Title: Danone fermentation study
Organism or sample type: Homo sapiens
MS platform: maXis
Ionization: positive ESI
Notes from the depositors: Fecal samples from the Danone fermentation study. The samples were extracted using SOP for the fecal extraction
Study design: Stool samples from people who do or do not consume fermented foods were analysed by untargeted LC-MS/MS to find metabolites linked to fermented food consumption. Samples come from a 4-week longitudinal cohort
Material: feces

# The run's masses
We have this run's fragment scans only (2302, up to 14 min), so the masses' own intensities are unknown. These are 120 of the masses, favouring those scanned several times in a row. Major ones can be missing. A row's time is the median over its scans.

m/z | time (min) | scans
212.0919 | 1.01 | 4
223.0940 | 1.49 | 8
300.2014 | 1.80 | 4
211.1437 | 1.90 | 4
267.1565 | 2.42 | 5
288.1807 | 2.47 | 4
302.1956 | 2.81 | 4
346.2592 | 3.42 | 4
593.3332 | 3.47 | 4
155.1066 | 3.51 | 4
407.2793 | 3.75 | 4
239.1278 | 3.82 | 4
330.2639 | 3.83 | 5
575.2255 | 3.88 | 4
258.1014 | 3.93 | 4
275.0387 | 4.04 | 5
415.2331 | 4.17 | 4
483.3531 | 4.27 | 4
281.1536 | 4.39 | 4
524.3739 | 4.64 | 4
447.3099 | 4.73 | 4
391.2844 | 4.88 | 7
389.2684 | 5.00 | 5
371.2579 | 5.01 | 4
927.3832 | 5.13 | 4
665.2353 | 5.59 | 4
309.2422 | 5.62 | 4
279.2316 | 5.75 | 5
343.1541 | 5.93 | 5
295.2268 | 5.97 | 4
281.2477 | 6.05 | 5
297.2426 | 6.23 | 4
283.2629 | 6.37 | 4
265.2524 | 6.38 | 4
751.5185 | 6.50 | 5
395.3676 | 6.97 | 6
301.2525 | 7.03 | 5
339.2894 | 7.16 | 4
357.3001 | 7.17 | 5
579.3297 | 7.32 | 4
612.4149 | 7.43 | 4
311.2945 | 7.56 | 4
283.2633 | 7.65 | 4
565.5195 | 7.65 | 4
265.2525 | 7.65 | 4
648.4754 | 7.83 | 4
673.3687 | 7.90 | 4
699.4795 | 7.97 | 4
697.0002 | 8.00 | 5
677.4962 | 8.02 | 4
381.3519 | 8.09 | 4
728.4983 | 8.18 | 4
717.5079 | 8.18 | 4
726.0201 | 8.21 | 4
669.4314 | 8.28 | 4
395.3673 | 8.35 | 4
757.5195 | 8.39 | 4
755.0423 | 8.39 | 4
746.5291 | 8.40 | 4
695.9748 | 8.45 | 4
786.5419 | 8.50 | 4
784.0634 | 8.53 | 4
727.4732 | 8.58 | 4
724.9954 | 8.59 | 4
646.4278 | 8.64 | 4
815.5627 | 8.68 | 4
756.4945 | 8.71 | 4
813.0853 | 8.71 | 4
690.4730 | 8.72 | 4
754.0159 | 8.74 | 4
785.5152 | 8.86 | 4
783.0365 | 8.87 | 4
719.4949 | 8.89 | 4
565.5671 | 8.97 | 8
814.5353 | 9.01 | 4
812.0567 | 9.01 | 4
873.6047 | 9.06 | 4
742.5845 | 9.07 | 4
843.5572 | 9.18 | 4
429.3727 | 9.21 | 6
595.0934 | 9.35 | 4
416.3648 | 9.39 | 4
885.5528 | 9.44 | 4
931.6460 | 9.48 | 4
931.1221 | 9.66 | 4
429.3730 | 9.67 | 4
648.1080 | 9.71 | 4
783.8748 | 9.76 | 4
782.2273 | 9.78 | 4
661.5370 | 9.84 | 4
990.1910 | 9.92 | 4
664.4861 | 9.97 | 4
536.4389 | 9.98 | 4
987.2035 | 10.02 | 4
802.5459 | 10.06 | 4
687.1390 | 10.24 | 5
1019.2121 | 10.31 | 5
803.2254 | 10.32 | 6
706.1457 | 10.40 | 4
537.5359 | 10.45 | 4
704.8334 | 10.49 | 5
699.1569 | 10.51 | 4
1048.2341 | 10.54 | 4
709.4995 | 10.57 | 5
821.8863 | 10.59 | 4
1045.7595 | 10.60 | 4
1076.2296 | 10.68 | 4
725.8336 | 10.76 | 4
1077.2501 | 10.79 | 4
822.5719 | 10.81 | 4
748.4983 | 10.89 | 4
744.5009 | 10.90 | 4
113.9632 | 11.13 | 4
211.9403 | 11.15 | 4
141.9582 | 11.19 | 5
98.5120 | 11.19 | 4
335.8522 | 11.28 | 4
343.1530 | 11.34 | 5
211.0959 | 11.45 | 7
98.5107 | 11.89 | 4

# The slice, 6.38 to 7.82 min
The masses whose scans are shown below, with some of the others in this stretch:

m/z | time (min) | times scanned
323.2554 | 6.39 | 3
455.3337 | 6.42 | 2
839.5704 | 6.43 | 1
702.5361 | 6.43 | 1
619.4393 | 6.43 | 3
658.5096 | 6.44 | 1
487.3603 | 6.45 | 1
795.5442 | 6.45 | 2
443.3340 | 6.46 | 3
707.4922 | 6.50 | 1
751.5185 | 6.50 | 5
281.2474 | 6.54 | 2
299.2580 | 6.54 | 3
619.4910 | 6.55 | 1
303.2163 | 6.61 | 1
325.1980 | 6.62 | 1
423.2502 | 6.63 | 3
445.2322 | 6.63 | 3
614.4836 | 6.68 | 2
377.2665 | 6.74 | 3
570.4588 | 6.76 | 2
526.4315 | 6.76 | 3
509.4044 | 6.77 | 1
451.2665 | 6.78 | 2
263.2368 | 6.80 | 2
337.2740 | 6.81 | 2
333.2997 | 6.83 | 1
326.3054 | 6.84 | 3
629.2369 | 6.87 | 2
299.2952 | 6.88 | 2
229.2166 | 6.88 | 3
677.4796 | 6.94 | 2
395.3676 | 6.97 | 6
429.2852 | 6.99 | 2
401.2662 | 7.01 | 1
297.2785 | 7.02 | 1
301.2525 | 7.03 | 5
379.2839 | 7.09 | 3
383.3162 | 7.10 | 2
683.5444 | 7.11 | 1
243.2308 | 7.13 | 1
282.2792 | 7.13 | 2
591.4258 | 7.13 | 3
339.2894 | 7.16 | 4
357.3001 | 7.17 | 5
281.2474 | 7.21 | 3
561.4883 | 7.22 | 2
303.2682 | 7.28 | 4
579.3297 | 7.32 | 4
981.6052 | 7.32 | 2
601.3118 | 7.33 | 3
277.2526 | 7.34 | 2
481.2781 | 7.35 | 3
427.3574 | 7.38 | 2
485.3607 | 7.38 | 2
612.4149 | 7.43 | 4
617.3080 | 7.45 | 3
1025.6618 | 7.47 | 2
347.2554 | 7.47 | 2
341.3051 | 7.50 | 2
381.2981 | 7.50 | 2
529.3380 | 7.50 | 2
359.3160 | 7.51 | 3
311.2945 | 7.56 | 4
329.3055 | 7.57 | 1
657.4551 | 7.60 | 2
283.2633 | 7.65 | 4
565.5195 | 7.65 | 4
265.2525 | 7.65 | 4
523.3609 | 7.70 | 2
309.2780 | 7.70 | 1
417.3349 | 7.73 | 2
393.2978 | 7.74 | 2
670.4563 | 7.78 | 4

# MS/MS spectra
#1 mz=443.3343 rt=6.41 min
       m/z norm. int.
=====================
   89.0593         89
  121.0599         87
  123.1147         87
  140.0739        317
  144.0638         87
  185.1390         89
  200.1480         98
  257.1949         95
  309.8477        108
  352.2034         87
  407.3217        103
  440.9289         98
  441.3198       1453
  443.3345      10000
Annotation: Tentative composition C23H48NaO6+. This ion alone may not settle the call.

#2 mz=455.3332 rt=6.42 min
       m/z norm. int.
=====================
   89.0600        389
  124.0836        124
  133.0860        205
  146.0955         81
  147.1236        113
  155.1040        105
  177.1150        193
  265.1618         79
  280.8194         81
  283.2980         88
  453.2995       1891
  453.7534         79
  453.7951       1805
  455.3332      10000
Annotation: By mass alone: 147.1236 C5H15N4O+, 133.0860 C6H13O3+, 89.0600 C4H9O2+. Formula: undetermined. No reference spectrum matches.

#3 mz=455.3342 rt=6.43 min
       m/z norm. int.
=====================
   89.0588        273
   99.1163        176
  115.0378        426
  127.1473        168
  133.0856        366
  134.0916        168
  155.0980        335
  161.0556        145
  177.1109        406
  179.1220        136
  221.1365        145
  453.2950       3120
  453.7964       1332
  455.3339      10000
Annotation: Tentative composition C24H48NaO6+. This ion alone may not settle the call.

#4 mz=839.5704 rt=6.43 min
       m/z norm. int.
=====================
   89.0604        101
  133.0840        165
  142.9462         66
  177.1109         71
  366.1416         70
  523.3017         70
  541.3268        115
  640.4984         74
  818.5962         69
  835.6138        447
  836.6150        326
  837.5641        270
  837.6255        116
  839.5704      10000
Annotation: Tentative composition C41H84NaO15+. This ion alone may not settle the call.

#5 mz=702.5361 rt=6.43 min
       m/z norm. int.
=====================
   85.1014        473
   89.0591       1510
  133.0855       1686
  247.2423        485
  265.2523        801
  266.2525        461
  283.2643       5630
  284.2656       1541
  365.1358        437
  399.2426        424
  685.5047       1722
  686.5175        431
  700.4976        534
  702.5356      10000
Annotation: Tentative composition C35H76NO12+.

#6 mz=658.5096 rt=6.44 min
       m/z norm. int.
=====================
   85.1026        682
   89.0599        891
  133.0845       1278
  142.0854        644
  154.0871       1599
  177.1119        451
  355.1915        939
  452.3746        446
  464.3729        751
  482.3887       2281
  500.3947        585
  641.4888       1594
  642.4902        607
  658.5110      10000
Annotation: Tentative composition C33H72NO11+. A better scan would help confirm this.

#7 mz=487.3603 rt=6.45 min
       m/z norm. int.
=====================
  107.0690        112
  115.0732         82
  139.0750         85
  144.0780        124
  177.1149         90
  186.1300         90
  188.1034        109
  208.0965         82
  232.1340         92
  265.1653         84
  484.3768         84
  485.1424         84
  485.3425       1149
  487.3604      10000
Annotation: Tentative composition C25H52NaO7+. This ion alone may not settle the call.

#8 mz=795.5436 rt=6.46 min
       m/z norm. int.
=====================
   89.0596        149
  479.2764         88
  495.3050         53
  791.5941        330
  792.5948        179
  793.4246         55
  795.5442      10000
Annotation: The ion is C39H80NaO14+. This ion alone may not settle the call.

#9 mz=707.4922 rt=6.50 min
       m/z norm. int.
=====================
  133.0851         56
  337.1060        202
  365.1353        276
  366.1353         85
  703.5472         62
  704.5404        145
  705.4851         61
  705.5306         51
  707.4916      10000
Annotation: Tentative composition C35H72NaO12+. This ion alone may not settle the call.

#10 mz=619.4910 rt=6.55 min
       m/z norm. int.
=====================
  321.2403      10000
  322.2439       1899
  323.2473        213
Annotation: Tentative composition C36H68NaO6+. Confidence 0.82.

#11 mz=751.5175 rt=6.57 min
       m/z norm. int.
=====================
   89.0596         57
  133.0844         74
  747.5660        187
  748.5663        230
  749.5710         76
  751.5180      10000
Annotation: The ion is C37H76NaO13+. This ion alone may not settle the call.

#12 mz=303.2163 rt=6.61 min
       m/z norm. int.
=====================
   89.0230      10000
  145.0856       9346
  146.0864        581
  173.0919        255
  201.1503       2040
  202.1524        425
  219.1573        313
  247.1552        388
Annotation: Likely formula C16H30O5 ([M+H]+, ion C16H31O5+). Confidence 0.92. Class: Fatty Acyls. A better scan would help confirm this.
Ranked candidates for C16H30O5 [M+H]+:
  45% dibutyl 2-butoxybutanedioate, CCCCOC(=O)CC(OCCCC)C(=O)OCCCC
  13% bis(2-methylpropyl) 2-(2-methylpropoxy)butanedioate, CC(C)COC(=O)CC(OCC(C)C)C(=O)OCC(C)C
  42% none of these
Annotated peaks:
  89.0230 C3H5O3+
  145.0856 C7H13O3+ loss of C9H18O2

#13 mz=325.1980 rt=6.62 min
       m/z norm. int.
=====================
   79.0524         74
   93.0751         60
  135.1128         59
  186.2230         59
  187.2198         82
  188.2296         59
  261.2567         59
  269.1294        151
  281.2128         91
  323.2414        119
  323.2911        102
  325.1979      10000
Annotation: Elutes with scan 12, and together they fit one molecule, C16H30O5, as [M+H]+ there and [M+Na]+ here. The ion is then C16H30NaO5+.

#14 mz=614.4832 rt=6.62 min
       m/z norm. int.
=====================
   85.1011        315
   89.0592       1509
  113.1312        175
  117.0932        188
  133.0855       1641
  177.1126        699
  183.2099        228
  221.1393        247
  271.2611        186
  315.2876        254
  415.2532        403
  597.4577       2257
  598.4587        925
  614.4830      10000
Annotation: [M+NH4]+ of C31H64O10; a weak lead is CCCCCCCCCCCCCOCCOCCOCCOCCOCCOCCOCCOCCOCCO or something close to it. Confidence 0.51. Class: Organooxygen compounds.
Ranked candidates for C31H64O10 [M+NH4]+:
  37% CCCCCCCCCCCCCOCCOCCOCCOCCOCCOCCOCCOCCOCCO
  6% CC(C)CCCCCCCCCCOCCOCCOCCOCCOCCOCCOCCOCCOCCO
  4% CCCCCCCCCCC(C)COCCOCCOCCOCCOCCOCCOCCOCCOCCO
  53% none of these
Annotated peaks:
  85.1011 C6H13+
  89.0592 C4H9O2+
  113.1312 C8H17+
  133.0855 C6H13O3+
  177.1126 C8H17O4+
  183.2099 C13H27+
  221.1393 C13H19NO2+•
  271.2611 C17H35O2+
  315.2876 C19H39O3+
  415.2532 C18H39O10+ loss of C13H29N
  597.4577 C31H65O10+ loss of NH3
  614.4830 precursor

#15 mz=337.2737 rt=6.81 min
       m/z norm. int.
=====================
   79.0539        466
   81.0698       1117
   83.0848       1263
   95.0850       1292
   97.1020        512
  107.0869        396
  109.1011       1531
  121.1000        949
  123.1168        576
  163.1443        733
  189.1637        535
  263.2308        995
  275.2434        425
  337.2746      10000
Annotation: The ion is C21H37O3+. A better scan would help confirm this. Confidence 0.97.
Annotated peaks:
  79.0539 C6H7+
  81.0698 C6H9+
  83.0848 C6H11+
  95.0850 C7H11+
  97.1020 C7H13+
  109.1011 C8H13+
  121.1000 C9H13+
  123.1168 C9H15+
  189.1637 C14H21+ loss of C7H16O3
  337.2746 precursor

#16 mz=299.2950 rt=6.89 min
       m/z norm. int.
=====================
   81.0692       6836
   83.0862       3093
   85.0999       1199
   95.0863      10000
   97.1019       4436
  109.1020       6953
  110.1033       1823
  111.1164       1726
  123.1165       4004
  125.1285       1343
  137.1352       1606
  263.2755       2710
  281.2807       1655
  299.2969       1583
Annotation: The ion is C19H39O2+. A better scan would help confirm this.

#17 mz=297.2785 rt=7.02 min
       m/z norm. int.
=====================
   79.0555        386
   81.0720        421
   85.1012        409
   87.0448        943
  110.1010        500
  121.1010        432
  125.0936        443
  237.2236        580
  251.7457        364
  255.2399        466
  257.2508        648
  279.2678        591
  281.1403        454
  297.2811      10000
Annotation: Precursor loses H2O to 279.2678. By mass alone: 85.1012 C6H13+. Formula: undetermined. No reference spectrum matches.

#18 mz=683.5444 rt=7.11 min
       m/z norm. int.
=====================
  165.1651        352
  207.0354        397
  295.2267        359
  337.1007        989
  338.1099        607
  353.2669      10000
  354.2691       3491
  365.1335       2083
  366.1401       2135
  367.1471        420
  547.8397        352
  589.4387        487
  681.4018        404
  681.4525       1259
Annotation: Tentative composition C38H76NaO8+. This ion alone may not settle the call. Confidence 0.66.

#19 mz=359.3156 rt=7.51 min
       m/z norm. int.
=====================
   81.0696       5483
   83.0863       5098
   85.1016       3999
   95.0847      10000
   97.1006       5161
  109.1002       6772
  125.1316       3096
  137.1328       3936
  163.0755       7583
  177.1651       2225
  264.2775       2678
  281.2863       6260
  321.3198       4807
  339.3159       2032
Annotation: The ion is C21H43O4+.

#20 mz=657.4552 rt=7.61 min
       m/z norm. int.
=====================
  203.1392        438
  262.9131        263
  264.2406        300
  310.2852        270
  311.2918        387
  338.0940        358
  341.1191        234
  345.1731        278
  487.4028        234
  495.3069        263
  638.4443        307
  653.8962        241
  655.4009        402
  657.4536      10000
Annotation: The ion is C34H66NaO10+. This ion alone may not settle the call.

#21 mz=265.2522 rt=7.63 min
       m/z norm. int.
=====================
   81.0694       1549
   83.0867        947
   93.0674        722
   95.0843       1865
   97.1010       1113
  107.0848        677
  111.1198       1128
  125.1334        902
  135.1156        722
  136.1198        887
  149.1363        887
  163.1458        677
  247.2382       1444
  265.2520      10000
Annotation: The ion is C18H33O+.

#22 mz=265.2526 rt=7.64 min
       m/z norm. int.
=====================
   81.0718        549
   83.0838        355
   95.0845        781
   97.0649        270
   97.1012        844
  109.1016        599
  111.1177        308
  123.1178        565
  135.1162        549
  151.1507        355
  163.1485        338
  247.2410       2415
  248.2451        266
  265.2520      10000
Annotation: The ion is C18H33O+. Confidence 1.00. Class: Fatty Acyls.
Annotated peaks:
  95.0845 C7H11+ loss of C11H22O
  97.0649 C6H9O+ loss of C12H24
  97.1012 C7H13+ loss of C11H20O
  109.1016 C8H13+ loss of C10H20O
  135.1162 C10H15+ loss of C8H18O
  163.1485 C12H19+ loss of C6H14O
  247.2410 C18H31+ loss of H2O
  265.2520 precursor

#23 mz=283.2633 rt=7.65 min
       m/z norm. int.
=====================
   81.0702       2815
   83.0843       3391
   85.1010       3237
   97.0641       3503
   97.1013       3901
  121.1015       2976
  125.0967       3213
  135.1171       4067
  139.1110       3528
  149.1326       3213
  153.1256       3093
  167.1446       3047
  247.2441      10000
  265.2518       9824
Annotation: The ion is C18H35O2+. Confidence 1.00.
Annotated peaks:
  81.0702 C6H9+
  85.1010 C6H13+ loss of C12H22O2
  97.0641 C6H9O+ loss of C12H26O
  97.1013 C7H13+ loss of C11H22O2
  121.1015 C9H13+
  125.0967 C8H13O+ loss of C10H22O
  135.1171 C10H15+
  139.1110 C9H15O+ loss of C9H20O
  149.1326 C11H17+
  265.2518 C18H33O+ loss of H2O

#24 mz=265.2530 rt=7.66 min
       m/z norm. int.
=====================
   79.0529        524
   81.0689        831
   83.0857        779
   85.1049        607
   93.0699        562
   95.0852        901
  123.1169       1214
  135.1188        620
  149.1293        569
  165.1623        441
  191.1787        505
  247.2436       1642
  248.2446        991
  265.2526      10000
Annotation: The ion is C18H33O+.

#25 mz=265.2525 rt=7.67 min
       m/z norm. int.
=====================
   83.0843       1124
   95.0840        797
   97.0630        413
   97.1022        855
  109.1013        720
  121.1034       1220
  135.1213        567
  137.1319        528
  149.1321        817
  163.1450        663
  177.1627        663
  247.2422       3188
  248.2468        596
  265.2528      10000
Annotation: The ion is C18H33O+. A better scan would help confirm this.

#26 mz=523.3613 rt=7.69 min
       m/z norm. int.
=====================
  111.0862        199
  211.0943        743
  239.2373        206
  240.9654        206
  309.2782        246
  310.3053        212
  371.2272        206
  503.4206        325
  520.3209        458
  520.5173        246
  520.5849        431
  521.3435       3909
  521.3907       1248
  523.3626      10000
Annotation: Tentative composition C30H51O7+. A better scan would help confirm this.

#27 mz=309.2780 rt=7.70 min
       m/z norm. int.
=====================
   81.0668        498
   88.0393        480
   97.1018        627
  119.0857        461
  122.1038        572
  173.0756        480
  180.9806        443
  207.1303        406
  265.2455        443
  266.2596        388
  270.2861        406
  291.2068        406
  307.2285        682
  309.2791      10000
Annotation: Tentative composition C20H37O2+. This ion alone may not settle the call.

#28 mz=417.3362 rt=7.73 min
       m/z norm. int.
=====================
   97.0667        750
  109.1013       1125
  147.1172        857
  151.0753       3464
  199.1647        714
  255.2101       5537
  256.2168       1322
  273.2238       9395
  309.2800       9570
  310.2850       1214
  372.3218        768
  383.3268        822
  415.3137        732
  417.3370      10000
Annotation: Likely formula C27H44O3 ([M+H]+, ion C27H45O3+).

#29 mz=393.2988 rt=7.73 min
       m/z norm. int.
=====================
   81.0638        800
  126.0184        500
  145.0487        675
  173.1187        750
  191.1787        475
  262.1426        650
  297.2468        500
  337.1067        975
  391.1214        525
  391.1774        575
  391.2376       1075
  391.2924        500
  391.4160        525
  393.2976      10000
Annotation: Tentative composition C24H41O4+. A better scan would help confirm this.

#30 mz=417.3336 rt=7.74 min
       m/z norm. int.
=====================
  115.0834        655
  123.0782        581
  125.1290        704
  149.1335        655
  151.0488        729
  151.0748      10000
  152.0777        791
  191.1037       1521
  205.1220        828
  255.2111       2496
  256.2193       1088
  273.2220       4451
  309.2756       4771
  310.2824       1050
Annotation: The ion is C27H45O3+. A better scan would help confirm this. Confidence 0.95.
Ranked candidates for C27H44O3 [M+H]+:
  24% Tigogenin, CC1CCC2(OC1)OC1CC3C4CCC5CC(O)CCC5(C)C4CCC3(C)C1C2C
  12% CC1CCC2(OC1)OC1CC3C4CCC5CCC(O)CC5(C)C4CCC3(C)C1C2C
  6% CC1CCC2(OC1)OC1CC3C4CCC5CCCCC5(C)C4CC(O)C3(C)C1C2C
  5% CC1COC(C2OC3CC4C5CCC6CC(O)CCC6(C)C5CCC4(C)C3C2C)C1
  53% none of these
Annotated peaks:
  151.0748 C9H11O2+
  205.1220 C13H17O2+
  255.2111 C19H27+ loss of C8H18O3
  256.2193 C19H28+•
  273.2220 C19H29O+ loss of C8H16O2

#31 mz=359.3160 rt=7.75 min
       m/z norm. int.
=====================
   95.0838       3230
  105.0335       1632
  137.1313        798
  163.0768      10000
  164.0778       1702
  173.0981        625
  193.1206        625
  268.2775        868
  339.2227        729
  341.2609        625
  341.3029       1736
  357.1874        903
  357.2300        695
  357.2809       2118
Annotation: Tentative composition C21H43O4+.

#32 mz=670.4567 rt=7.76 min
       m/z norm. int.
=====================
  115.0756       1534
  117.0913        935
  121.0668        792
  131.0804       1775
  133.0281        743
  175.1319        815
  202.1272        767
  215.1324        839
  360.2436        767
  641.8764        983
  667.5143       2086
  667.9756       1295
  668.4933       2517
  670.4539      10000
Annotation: By mass alone: 131.0804 C5H11N2O2+, 117.0913 C6H13O2+, 115.0756 C6H11O2+. Formula: undetermined. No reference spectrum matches.

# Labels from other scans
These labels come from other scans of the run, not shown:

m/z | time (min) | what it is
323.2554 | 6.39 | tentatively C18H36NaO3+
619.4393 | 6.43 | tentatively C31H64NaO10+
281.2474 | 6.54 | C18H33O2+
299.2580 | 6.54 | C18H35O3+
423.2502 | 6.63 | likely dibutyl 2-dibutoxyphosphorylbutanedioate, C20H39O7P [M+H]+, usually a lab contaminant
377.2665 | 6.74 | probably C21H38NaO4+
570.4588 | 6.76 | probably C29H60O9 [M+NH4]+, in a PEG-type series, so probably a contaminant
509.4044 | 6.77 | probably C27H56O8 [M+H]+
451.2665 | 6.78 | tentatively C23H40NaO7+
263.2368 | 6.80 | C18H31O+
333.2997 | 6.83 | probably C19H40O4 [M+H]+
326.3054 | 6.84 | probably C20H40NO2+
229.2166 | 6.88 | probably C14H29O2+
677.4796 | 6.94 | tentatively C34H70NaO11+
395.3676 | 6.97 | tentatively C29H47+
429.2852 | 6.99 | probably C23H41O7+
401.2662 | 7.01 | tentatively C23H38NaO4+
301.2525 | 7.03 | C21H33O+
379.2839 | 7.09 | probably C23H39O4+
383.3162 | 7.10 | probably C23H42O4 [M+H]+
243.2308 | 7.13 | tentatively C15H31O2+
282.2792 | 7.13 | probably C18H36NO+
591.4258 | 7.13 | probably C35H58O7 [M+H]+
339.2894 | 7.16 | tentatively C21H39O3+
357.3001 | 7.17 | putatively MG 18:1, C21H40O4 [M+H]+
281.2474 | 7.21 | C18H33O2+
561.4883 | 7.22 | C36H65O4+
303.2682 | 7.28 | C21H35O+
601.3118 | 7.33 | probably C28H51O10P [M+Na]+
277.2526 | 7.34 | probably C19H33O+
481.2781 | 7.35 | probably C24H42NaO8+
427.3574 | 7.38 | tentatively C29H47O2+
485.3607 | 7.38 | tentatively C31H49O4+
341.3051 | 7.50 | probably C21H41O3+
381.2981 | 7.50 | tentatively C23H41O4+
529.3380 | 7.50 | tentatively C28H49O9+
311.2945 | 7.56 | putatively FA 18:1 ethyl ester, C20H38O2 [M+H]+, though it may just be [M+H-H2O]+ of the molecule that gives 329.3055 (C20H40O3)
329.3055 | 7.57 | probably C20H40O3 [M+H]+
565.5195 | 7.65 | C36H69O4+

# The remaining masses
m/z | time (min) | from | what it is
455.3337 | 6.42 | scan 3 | tentatively C24H48NaO6+
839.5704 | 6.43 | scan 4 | tentatively C41H84NaO15+
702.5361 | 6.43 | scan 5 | tentatively C35H76NO12+, in a PEG-type series, so probably a contaminant
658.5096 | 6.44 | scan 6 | tentatively C33H72NO11+, in a PEG-type series, so probably a contaminant
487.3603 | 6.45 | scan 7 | tentatively C25H52NaO7+
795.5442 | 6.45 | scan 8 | probably C39H80NaO14+
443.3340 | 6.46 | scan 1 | tentatively C23H48NaO6+
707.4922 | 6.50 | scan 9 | tentatively C35H72NaO12+
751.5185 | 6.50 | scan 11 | probably C37H76NaO13+
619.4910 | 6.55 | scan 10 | tentatively C36H68NaO6+
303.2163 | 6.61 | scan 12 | probably C16H30O5 [M+H]+
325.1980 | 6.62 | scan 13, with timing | probably [M+Na]+ of the molecule that gives 303.2163 (C16H30O5)
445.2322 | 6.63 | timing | probably [M+Na]+ of the molecule that gives 423.2502 (likely dibutyl 2-dibutoxyphosphorylbutanedioate), usually a lab contaminant
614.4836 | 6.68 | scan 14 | tentatively CCCCCCCCCCCCCOCCOCCOCCOCCOCCOCCOCCOCCOCCO or an isomer, C31H64O10 [M+NH4]+, usually a lab contaminant
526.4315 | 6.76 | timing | probably [M+NH4]+ of the molecule that gives 509.4044 (C27H56O8)
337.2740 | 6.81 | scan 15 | probably C21H37O3+
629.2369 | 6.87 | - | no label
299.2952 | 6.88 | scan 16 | probably C19H39O2+
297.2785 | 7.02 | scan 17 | no label
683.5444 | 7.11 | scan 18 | tentatively C38H76NaO8+
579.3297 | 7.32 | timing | probably [M+H]+ of the molecule that gives 601.3118 (C28H51O10P)
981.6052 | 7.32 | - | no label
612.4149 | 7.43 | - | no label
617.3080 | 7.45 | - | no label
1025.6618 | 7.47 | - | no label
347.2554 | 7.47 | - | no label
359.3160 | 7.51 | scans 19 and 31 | probably C21H43O4+
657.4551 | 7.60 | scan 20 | probably C34H66NaO10+
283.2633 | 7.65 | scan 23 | C18H35O2+
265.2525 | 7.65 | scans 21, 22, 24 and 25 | probably C18H33O+
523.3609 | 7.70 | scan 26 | tentatively C30H51O7+
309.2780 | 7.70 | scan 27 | tentatively C20H37O2+
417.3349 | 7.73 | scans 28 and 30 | probably C27H44O3 [M+H]+
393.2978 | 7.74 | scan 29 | tentatively C24H41O4+
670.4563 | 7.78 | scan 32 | no label

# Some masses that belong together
- At 6.61 min, 2 masses probably come from one molecule, C16H30O5: 303.2163 [M+H]+ and 325.1980 [M+Na]+.
- At 6.63 min, 2 masses probably come from one molecule, likely dibutyl 2-dibutoxyphosphorylbutanedioate (C20H39O7P), usually a lab contaminant: 423.2502 [M+H]+ and 445.2322 [M+Na]+.
- At 6.77 min, 2 masses probably come from one molecule, C27H56O8: 509.4044 [M+H]+ and 526.4315 [M+NH4]+.
- At 7.33 min, 2 masses probably come from one molecule, C28H51O10P: 601.3118 [M+Na]+ and 579.3297 [M+H]+.